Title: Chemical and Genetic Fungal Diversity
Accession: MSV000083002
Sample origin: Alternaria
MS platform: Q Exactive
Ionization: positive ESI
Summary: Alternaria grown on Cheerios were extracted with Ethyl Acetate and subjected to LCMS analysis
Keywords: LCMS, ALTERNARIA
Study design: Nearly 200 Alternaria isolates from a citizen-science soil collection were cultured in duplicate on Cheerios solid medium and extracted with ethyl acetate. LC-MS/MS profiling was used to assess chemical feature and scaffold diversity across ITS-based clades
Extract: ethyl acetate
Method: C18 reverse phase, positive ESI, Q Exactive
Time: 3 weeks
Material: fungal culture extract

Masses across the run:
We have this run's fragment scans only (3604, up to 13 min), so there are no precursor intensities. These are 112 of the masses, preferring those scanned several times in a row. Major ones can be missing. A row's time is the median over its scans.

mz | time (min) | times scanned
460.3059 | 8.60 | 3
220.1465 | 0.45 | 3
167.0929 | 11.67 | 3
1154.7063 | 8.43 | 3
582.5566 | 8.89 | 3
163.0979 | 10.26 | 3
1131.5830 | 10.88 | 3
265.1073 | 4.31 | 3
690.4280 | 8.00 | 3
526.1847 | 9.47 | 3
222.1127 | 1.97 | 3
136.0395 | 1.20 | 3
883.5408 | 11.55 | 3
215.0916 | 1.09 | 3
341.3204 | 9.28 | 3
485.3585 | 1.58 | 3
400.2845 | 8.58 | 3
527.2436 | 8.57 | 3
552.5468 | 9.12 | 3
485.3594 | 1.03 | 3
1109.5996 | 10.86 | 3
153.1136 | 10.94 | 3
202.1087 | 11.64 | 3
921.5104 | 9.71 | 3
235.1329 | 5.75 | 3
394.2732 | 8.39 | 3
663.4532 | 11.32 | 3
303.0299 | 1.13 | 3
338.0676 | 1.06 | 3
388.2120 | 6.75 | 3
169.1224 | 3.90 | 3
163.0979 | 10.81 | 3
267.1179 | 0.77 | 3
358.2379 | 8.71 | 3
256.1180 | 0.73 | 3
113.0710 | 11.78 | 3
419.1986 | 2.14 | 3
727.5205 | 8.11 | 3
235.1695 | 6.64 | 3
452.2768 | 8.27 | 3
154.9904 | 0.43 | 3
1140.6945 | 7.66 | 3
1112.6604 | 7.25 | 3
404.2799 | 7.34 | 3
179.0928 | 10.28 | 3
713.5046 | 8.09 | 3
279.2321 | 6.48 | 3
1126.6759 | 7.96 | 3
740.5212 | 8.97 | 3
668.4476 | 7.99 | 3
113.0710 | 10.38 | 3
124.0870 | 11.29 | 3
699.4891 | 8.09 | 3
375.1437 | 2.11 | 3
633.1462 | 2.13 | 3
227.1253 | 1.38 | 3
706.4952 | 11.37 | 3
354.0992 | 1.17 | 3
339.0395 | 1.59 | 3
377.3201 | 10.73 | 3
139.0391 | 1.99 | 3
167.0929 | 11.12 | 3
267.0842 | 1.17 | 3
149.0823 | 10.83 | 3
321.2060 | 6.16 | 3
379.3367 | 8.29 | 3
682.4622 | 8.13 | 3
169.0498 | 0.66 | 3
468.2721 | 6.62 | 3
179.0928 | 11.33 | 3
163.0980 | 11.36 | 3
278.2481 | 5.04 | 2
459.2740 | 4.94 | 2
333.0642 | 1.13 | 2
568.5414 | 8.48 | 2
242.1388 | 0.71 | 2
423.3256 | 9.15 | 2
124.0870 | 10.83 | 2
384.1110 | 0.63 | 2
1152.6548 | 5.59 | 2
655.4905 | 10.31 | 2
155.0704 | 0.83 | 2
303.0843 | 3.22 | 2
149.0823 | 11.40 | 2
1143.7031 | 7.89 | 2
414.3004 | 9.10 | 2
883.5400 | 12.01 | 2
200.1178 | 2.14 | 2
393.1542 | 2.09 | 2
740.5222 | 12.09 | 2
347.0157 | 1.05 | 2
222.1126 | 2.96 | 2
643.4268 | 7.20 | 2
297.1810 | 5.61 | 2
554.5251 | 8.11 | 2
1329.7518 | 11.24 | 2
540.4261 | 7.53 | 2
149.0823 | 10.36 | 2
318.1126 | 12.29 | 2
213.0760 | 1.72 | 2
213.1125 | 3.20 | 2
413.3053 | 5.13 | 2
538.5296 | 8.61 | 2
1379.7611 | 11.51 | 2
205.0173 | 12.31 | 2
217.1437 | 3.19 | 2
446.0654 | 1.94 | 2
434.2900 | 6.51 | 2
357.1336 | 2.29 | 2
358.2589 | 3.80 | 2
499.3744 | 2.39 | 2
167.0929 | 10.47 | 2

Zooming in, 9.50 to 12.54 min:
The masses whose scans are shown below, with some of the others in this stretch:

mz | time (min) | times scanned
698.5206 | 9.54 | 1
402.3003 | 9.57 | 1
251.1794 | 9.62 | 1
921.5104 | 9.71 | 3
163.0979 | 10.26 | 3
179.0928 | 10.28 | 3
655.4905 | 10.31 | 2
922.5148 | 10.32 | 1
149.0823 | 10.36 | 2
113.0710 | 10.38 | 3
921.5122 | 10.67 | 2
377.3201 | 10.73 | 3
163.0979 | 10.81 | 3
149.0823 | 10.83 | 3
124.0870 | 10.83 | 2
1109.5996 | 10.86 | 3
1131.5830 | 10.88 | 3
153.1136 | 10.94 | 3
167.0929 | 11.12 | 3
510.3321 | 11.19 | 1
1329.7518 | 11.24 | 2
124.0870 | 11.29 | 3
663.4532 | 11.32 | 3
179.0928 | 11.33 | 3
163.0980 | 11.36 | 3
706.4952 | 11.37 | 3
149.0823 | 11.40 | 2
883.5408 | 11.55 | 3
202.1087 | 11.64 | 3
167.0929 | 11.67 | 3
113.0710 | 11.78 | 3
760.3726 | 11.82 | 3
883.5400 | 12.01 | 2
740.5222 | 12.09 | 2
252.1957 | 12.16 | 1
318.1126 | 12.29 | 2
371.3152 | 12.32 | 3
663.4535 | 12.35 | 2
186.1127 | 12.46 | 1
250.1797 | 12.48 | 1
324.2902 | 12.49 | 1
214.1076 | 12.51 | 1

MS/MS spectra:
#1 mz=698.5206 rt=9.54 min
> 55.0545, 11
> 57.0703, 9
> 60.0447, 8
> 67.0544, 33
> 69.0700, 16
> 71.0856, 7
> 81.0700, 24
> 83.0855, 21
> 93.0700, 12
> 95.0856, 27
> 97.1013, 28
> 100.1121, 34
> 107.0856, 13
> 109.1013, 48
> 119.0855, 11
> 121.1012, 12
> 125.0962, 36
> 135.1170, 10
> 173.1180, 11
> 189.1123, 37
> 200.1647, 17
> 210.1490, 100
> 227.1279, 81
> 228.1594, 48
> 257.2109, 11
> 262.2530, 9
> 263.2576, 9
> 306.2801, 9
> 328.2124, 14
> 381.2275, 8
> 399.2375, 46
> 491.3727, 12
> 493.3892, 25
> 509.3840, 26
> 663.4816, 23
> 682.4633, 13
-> Ion formula C39H72NO9+; adduct and structure open. Estimated probability 0.98.
Peak formulas, by exact mass: m/z 55.0545 C4H7+; m/z 57.0703 C4H9+; m/z 67.0544 C5H7+; m/z 69.0700 C5H9+; m/z 71.0856 C5H11+; m/z 81.0700 C6H9+; m/z 83.0855 C6H11+; m/z 93.0700 C7H9+; m/z 95.0856 C7H11+; m/z 97.1013 C7H13+; m/z 107.0856 C8H11+; m/z 109.1013 C8H13+; m/z 119.0855 C9H11+; m/z 125.0962 C8H13O+; m/z 135.1170 C10H15+; m/z 173.1180 C9H17O3+; m/z 189.1123 C9H17O4+; m/z 200.1647 C11H22NO2+; m/z 210.1490 C12H20NO2+; m/z 227.1279 C12H19O4+; m/z 228.1594 C12H22NO3+; m/z 257.2109 C15H29O3+; m/z 262.2530 C18H32N+; m/z 306.2801 C20H36NO+; m/z 328.2124 C17H30NO5+; m/z 381.2275 C21H33O6+; m/z 399.2375 C21H35O7+; m/z 491.3727 C30H51O5+; m/z 493.3892 C30H53O5+; m/z 509.3840 C30H53O6+; m/z 663.4816 C39H67O8+ loss of H2O + NH3

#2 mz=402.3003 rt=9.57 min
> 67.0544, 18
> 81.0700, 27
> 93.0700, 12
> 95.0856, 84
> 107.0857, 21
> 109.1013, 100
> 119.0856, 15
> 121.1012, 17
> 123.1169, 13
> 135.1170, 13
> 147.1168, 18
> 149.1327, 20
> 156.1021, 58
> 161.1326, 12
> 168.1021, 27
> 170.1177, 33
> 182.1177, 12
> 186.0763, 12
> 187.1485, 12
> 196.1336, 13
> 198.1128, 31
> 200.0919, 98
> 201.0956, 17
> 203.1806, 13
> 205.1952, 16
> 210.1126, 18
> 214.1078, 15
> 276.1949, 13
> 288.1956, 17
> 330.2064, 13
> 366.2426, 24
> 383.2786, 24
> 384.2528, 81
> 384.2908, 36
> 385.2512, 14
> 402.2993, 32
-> C25H40NO3+; most likely C25H39NO3 as [M+H]+. No structure assigned. Estimated probability 0.84.
Peak formulas, by exact mass: m/z 67.0544 C5H7+; m/z 81.0700 C6H9+; m/z 93.0700 C7H9+; m/z 95.0856 C7H11+; m/z 107.0857 C8H11+; m/z 109.1013 C8H13+; m/z 119.0856 C9H11+; m/z 123.1169 C9H15+; m/z 135.1170 C10H15+; m/z 147.1168 C11H15+; m/z 149.1327 C11H17+; m/z 156.1021 C8H14NO2+; m/z 161.1326 C12H17+; m/z 168.1021 C9H14NO2+; m/z 170.1177 C9H16NO2+; m/z 182.1177 C10H16NO2+; m/z 187.1485 C14H19+; m/z 196.1336 C11H18NO2+; m/z 198.1128 C10H16NO3+; m/z 205.1952 C15H25+; m/z 210.1126 C11H16NO3+; m/z 276.1949 C17H26NO2+; m/z 288.1956 C18H26NO2+; m/z 330.2064 C20H28NO3+ loss of C5H12; m/z 384.2908 C25H38NO2+ loss of H2O; m/z 402.2993 precursor
Candidates for C25H39NO3 [M+H]+, with the chance of each: CC=C(C)C1C(C)CC2CCCC(C)C2C1C(O)=C1C(=O)C(C(C)C)N(C)C1=O (in silico), p=12%; none of these, p=88%

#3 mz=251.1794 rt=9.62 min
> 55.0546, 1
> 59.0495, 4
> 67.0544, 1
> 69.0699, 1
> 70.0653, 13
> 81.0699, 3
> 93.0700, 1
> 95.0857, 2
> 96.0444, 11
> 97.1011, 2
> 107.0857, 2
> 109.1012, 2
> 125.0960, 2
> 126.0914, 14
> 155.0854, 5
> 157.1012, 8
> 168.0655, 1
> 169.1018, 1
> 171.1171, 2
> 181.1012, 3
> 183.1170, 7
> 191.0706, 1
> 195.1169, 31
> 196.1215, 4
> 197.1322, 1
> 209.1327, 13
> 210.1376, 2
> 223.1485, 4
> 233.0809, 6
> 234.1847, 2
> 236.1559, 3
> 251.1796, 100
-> Neutral losses: C2H4 to 223.1485, C3H6 to 209.1327, C4H8 to 195.1169, C5H8 to 183.1170. Low-mass fragments fit 171.1171 C13H15+, 157.1012 C12H13+, 155.0854 C12H11+, 107.0857 C8H11+, 95.0857 C7H11+, 81.0699 C6H9+, 59.0495 C3H7O+. No formula scored well. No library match.

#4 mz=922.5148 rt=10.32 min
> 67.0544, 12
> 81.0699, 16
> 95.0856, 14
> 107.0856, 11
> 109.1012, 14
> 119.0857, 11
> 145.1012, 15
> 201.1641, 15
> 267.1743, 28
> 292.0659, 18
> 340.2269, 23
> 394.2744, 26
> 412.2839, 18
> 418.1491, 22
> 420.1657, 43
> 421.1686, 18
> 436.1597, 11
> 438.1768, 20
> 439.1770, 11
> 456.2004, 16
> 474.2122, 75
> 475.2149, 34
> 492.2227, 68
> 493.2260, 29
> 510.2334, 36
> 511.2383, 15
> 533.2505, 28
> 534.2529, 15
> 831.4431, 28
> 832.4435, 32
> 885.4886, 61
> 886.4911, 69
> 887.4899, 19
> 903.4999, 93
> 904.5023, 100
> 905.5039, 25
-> Neutral losses: H2O to 904.5023. Low-mass fragments fit 145.1012 C11H13+, 119.0857 C9H11+, 109.1012 C8H13+, 107.0856 C8H11+, 95.0856 C7H11+, 81.0699 C6H9+, 67.0544 C5H7+. No formula scored well. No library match.

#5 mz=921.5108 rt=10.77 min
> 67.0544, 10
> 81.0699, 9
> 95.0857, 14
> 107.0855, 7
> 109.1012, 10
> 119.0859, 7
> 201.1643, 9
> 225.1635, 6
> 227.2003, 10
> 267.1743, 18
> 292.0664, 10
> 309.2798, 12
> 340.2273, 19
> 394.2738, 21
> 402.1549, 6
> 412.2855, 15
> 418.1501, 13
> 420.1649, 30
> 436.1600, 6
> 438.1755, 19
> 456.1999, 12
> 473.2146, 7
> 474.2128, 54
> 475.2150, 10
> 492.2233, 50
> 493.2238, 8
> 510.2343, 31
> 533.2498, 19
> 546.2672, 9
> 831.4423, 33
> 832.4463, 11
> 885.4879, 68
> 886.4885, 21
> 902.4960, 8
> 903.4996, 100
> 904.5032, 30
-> Neutral losses: H2O to 903.4996, 2 H2O to 885.4879. Low-mass fragments fit 119.0859 C9H11+, 109.1012 C8H13+, 107.0855 C8H11+, 95.0857 C7H11+, 81.0699 C6H9+, 67.0544 C5H7+. No formula scored well. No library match.

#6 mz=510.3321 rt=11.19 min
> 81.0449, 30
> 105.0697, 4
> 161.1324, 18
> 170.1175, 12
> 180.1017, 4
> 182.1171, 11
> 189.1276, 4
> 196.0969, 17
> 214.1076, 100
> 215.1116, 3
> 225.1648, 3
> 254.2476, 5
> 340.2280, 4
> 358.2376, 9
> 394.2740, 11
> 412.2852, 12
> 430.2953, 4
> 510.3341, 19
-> Low-mass fragments fit 170.1175 C9H16NO2+, 161.1324 C12H17+, 81.0449 C4H5N2+. Ranked ion formulas (unconfirmed): C30H44N3O4+, score 0.28. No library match.

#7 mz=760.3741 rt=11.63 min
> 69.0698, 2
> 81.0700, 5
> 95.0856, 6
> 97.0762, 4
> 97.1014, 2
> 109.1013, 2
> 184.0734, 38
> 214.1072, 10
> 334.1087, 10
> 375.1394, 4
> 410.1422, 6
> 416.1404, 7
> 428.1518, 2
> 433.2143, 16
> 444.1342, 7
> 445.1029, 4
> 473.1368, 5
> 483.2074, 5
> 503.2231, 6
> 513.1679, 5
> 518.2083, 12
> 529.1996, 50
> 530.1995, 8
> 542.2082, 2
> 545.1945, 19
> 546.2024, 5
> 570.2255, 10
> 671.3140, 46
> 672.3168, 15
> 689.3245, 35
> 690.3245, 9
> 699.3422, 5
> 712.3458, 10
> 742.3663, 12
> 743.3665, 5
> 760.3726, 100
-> Low-mass fragments fit 97.0762 C5H9N2+, 95.0856 C7H11+, 81.0700 C6H9+. No formula scored well. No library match.

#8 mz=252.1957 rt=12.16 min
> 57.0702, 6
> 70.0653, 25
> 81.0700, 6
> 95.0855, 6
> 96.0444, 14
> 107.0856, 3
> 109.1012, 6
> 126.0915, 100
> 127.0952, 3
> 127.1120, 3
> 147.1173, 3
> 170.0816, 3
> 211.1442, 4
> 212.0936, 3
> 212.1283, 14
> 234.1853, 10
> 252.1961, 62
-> Ion formula C15H26NO2+; adduct and structure open. Estimated probability 1.00.
Peak formulas, by exact mass: m/z 57.0702 C4H9+; m/z 70.0653 C4H8N+; m/z 81.0700 C6H9+; m/z 95.0855 C7H11+; m/z 96.0444 C5H6NO+; m/z 109.1012 C8H13+; m/z 126.0915 C7H12NO+; m/z 234.1853 C15H24NO+ loss of H2O; m/z 252.1961 precursor

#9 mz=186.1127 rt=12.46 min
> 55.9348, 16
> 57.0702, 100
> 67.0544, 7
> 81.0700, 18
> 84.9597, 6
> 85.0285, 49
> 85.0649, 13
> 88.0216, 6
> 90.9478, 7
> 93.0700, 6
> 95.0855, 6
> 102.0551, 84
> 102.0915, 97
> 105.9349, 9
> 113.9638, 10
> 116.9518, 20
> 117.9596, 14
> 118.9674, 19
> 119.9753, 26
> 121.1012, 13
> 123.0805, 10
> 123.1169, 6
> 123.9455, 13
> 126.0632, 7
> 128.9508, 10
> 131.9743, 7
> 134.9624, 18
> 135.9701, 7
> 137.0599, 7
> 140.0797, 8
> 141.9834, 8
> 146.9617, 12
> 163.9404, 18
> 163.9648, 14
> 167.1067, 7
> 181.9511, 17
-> C9H16NO3+; most likely C9H15NO3 as [M+H]+. No structure assigned. Estimated probability 0.96.
Peak formulas, by exact mass: m/z 57.0702 C4H9+; m/z 67.0544 C5H7+; m/z 81.0700 C6H9+; m/z 85.0285 C4H5O2+; m/z 85.0649 C5H9O+; m/z 93.0700 C7H9+ loss of C2H7NO3; m/z 95.0855 C7H11+ loss of C2H5NO3; m/z 102.0551 C4H8NO2+ loss of C5H8O; m/z 102.0915 C5H12NO+ loss of C4H4O2; m/z 123.0805 C8H11O+ loss of CH5NO2; m/z 137.0599 C8H9O2+
Candidates for C9H15NO3 [M+H]+, with the chance of each: 2-methyl-N-(3-oxobutanoyl)butanamide, CCC(C)C(=O)NC(=O)CC(C)=O, p=4%; N-(3-oxobutanoyl)pentanamide, CCCCC(=O)NC(=O)CC(C)=O, p=3%; CC(=O)CC(=O)NC(=O)CC(C)C (in silico), p=3%; none of these, p=90%

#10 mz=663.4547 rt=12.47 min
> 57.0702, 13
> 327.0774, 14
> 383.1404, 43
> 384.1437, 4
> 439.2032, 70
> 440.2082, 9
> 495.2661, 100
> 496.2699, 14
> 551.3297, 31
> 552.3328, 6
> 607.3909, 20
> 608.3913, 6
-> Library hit: Tris(2,4-di-tert-butylphenyl)phosphate; C42H63O4P; [M+H]+; CC(C)(C)c1ccc(OP(=O)(Oc2ccc(C(C)(C)C)cc2C(C)(C)C)Oc2ccc(C(C)(C)C)cc2C(C)(C)C)c(C(C)(C)C)c1. A positional isomer or stereoisomer could give the same spectrum.
Peak formulas, by exact mass: m/z 327.0774 C18H16O4P+; m/z 383.1404 C22H24O4P+; m/z 439.2032 C26H32O4P+; m/z 495.2661 C30H40O4P+; m/z 551.3297 C34H48O4P+; m/z 607.3909 C38H56O4P+ loss of C4H8

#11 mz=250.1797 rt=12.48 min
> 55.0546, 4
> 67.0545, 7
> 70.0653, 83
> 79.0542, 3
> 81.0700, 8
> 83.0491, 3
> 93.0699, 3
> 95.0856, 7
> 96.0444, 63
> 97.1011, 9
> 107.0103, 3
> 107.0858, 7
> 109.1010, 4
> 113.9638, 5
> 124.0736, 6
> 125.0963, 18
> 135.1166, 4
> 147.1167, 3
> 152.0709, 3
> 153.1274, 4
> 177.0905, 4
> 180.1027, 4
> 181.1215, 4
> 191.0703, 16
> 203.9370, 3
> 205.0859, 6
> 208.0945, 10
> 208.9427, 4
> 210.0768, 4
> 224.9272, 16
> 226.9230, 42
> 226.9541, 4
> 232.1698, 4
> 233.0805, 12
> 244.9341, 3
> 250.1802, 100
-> C15H24NO2+; most likely C15H23NO2 as [M+H]+. No structure assigned. Estimated probability 0.72.
Peak formulas, by exact mass: m/z 55.0546 C4H7+; m/z 67.0545 C5H7+; m/z 70.0653 C4H8N+; m/z 79.0542 C6H7+; m/z 81.0700 C6H9+; m/z 93.0699 C7H9+; m/z 95.0856 C7H11+; m/z 96.0444 C5H6NO+; m/z 97.1011 C7H13+; m/z 107.0858 C8H11+; m/z 109.1010 C8H13+; m/z 125.0963 C8H13O+; m/z 135.1166 C10H15+; m/z 153.1274 C10H17O+ loss of C5H7NO; m/z 177.0905 C11H13O2+ loss of C4H11N; m/z 180.1027 C10H14NO2+ loss of C5H10; m/z 181.1215 C11H17O2+ loss of C4H7N; m/z 232.1698 C15H22NO+ loss of H2O; m/z 250.1802 precursor
Candidates for C15H23NO2 [M+H]+, with the chance of each: 1-(2,3-dihydro-1H-pyrrol-1-yl)-2-methyldec-8-ene-1,3-dione, CC=CCCCCC(=O)C(C)C(=O)N1C=CCC1, p=51%; none of these, p=49%

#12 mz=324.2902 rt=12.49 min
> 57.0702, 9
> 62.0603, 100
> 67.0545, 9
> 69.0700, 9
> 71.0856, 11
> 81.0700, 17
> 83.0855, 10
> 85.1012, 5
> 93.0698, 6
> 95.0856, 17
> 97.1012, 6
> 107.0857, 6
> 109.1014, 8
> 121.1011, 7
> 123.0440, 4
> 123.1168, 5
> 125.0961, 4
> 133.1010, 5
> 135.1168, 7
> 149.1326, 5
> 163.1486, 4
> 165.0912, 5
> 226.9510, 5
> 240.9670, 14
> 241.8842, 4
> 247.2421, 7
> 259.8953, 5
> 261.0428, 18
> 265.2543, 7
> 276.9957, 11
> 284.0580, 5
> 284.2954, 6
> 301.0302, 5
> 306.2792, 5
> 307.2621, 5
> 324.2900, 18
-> Lipid: NAE 18:2 (C20H37NO2, [M+H]+).
Peak formulas, by exact mass: m/z 57.0702 C4H9+; m/z 62.0603 C2H8NO+; m/z 67.0545 C5H7+; m/z 69.0700 C5H9+; m/z 71.0856 C5H11+; m/z 81.0700 C6H9+; m/z 83.0855 C6H11+; m/z 85.1012 C6H13+; m/z 93.0698 C7H9+; m/z 95.0856 C7H11+; m/z 97.1012 C7H13+; m/z 107.0857 C8H11+; m/z 109.1014 C8H13+; m/z 123.0440 C7H7O2+; m/z 123.1168 C9H15+; m/z 125.0961 C8H13O+; m/z 133.1010 C10H13+; m/z 135.1168 C10H15+; m/z 149.1326 C11H17+; m/z 163.1486 C12H19+; m/z 165.0912 C10H13O2+; m/z 247.2421 C18H31+ loss of C2H7NO2; m/z 306.2792 C20H36NO+ loss of H2O; m/z 307.2621 C20H35O2+ loss of NH3; m/z 324.2900 precursor

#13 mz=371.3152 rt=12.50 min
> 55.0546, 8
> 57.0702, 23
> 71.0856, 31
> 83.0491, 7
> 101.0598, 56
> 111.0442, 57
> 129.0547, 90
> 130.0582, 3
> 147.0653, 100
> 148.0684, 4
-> Di(2-ethylhexyl) adipate, C22H42O4, [M+H]+, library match (level 2). SMILES CCCCC(CC)COC(=O)CCCCC(=O)OCC(CC)CCCC.
Peak formulas, by exact mass: m/z 55.0546 C4H7+; m/z 57.0702 C4H9+ (*CCCC); m/z 71.0856 C5H11+; m/z 83.0491 C5H7O+; m/z 101.0598 C5H9O2+; m/z 111.0442 C6H7O2+; m/z 129.0547 C6H9O3+; m/z 147.0653 C6H11O4+

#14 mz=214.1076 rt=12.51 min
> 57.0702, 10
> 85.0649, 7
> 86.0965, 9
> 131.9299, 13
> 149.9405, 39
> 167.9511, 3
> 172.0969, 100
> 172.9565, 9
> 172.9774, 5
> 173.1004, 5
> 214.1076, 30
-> C10H16NO4+; most likely C10H15NO4 as [M+H]+. No structure assigned. Estimated probability 0.90.
Peak formulas, by exact mass: m/z 57.0702 C4H9+; m/z 85.0649 C5H9O+; m/z 86.0965 C5H12N+; m/z 172.0969 C8H14NO3+ loss of C2H2O; m/z 214.1076 precursor

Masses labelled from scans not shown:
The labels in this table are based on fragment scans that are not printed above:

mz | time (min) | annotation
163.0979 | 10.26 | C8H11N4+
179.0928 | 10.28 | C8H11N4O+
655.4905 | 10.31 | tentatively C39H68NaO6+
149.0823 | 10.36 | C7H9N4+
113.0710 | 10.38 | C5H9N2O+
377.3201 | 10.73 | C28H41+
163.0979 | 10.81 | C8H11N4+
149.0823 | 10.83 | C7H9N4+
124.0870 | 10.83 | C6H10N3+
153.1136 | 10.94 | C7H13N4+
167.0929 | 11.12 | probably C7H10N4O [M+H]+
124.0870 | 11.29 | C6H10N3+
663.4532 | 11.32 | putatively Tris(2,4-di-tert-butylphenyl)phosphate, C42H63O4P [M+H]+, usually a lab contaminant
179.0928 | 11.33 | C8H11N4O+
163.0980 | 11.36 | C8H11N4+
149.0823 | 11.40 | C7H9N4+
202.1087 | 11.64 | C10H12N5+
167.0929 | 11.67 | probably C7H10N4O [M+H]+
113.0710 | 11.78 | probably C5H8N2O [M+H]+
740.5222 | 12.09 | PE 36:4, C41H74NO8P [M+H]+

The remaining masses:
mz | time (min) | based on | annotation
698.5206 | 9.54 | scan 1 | C39H72NO9+
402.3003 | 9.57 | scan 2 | probably C25H39NO3 [M+H]+
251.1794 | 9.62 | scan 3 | unknown
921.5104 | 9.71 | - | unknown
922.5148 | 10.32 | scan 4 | unknown
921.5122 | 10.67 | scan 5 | unknown
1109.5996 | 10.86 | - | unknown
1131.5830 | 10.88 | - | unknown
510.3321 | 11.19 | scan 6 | unknown
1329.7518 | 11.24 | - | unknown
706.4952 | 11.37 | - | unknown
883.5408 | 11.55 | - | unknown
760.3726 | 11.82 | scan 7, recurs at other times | unknown (perhaps background, or a peak's tail)
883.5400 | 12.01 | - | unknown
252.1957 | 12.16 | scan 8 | C15H26NO2+
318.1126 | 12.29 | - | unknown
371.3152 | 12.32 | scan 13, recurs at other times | putatively Di(2-ethylhexyl) adipate, C22H42O4 [M+H]+, usually a lab contaminant (perhaps background, or a peak's tail)
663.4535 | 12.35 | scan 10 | putatively Tris(2,4-di-tert-butylphenyl)phosphate, C42H63O4P [M+H]+, usually a lab contaminant
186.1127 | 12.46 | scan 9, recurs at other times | probably C9H15NO3 [M+H]+ (perhaps background, or a peak's tail)
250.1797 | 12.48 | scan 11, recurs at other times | probably C15H23NO2 [M+H]+ (perhaps background, or a peak's tail)
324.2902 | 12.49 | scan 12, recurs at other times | NAE 18:2, C20H37NO2 [M+H]+ (perhaps background, or a peak's tail)
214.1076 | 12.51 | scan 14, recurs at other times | probably C10H15NO4 [M+H]+ (perhaps background, or a peak's tail)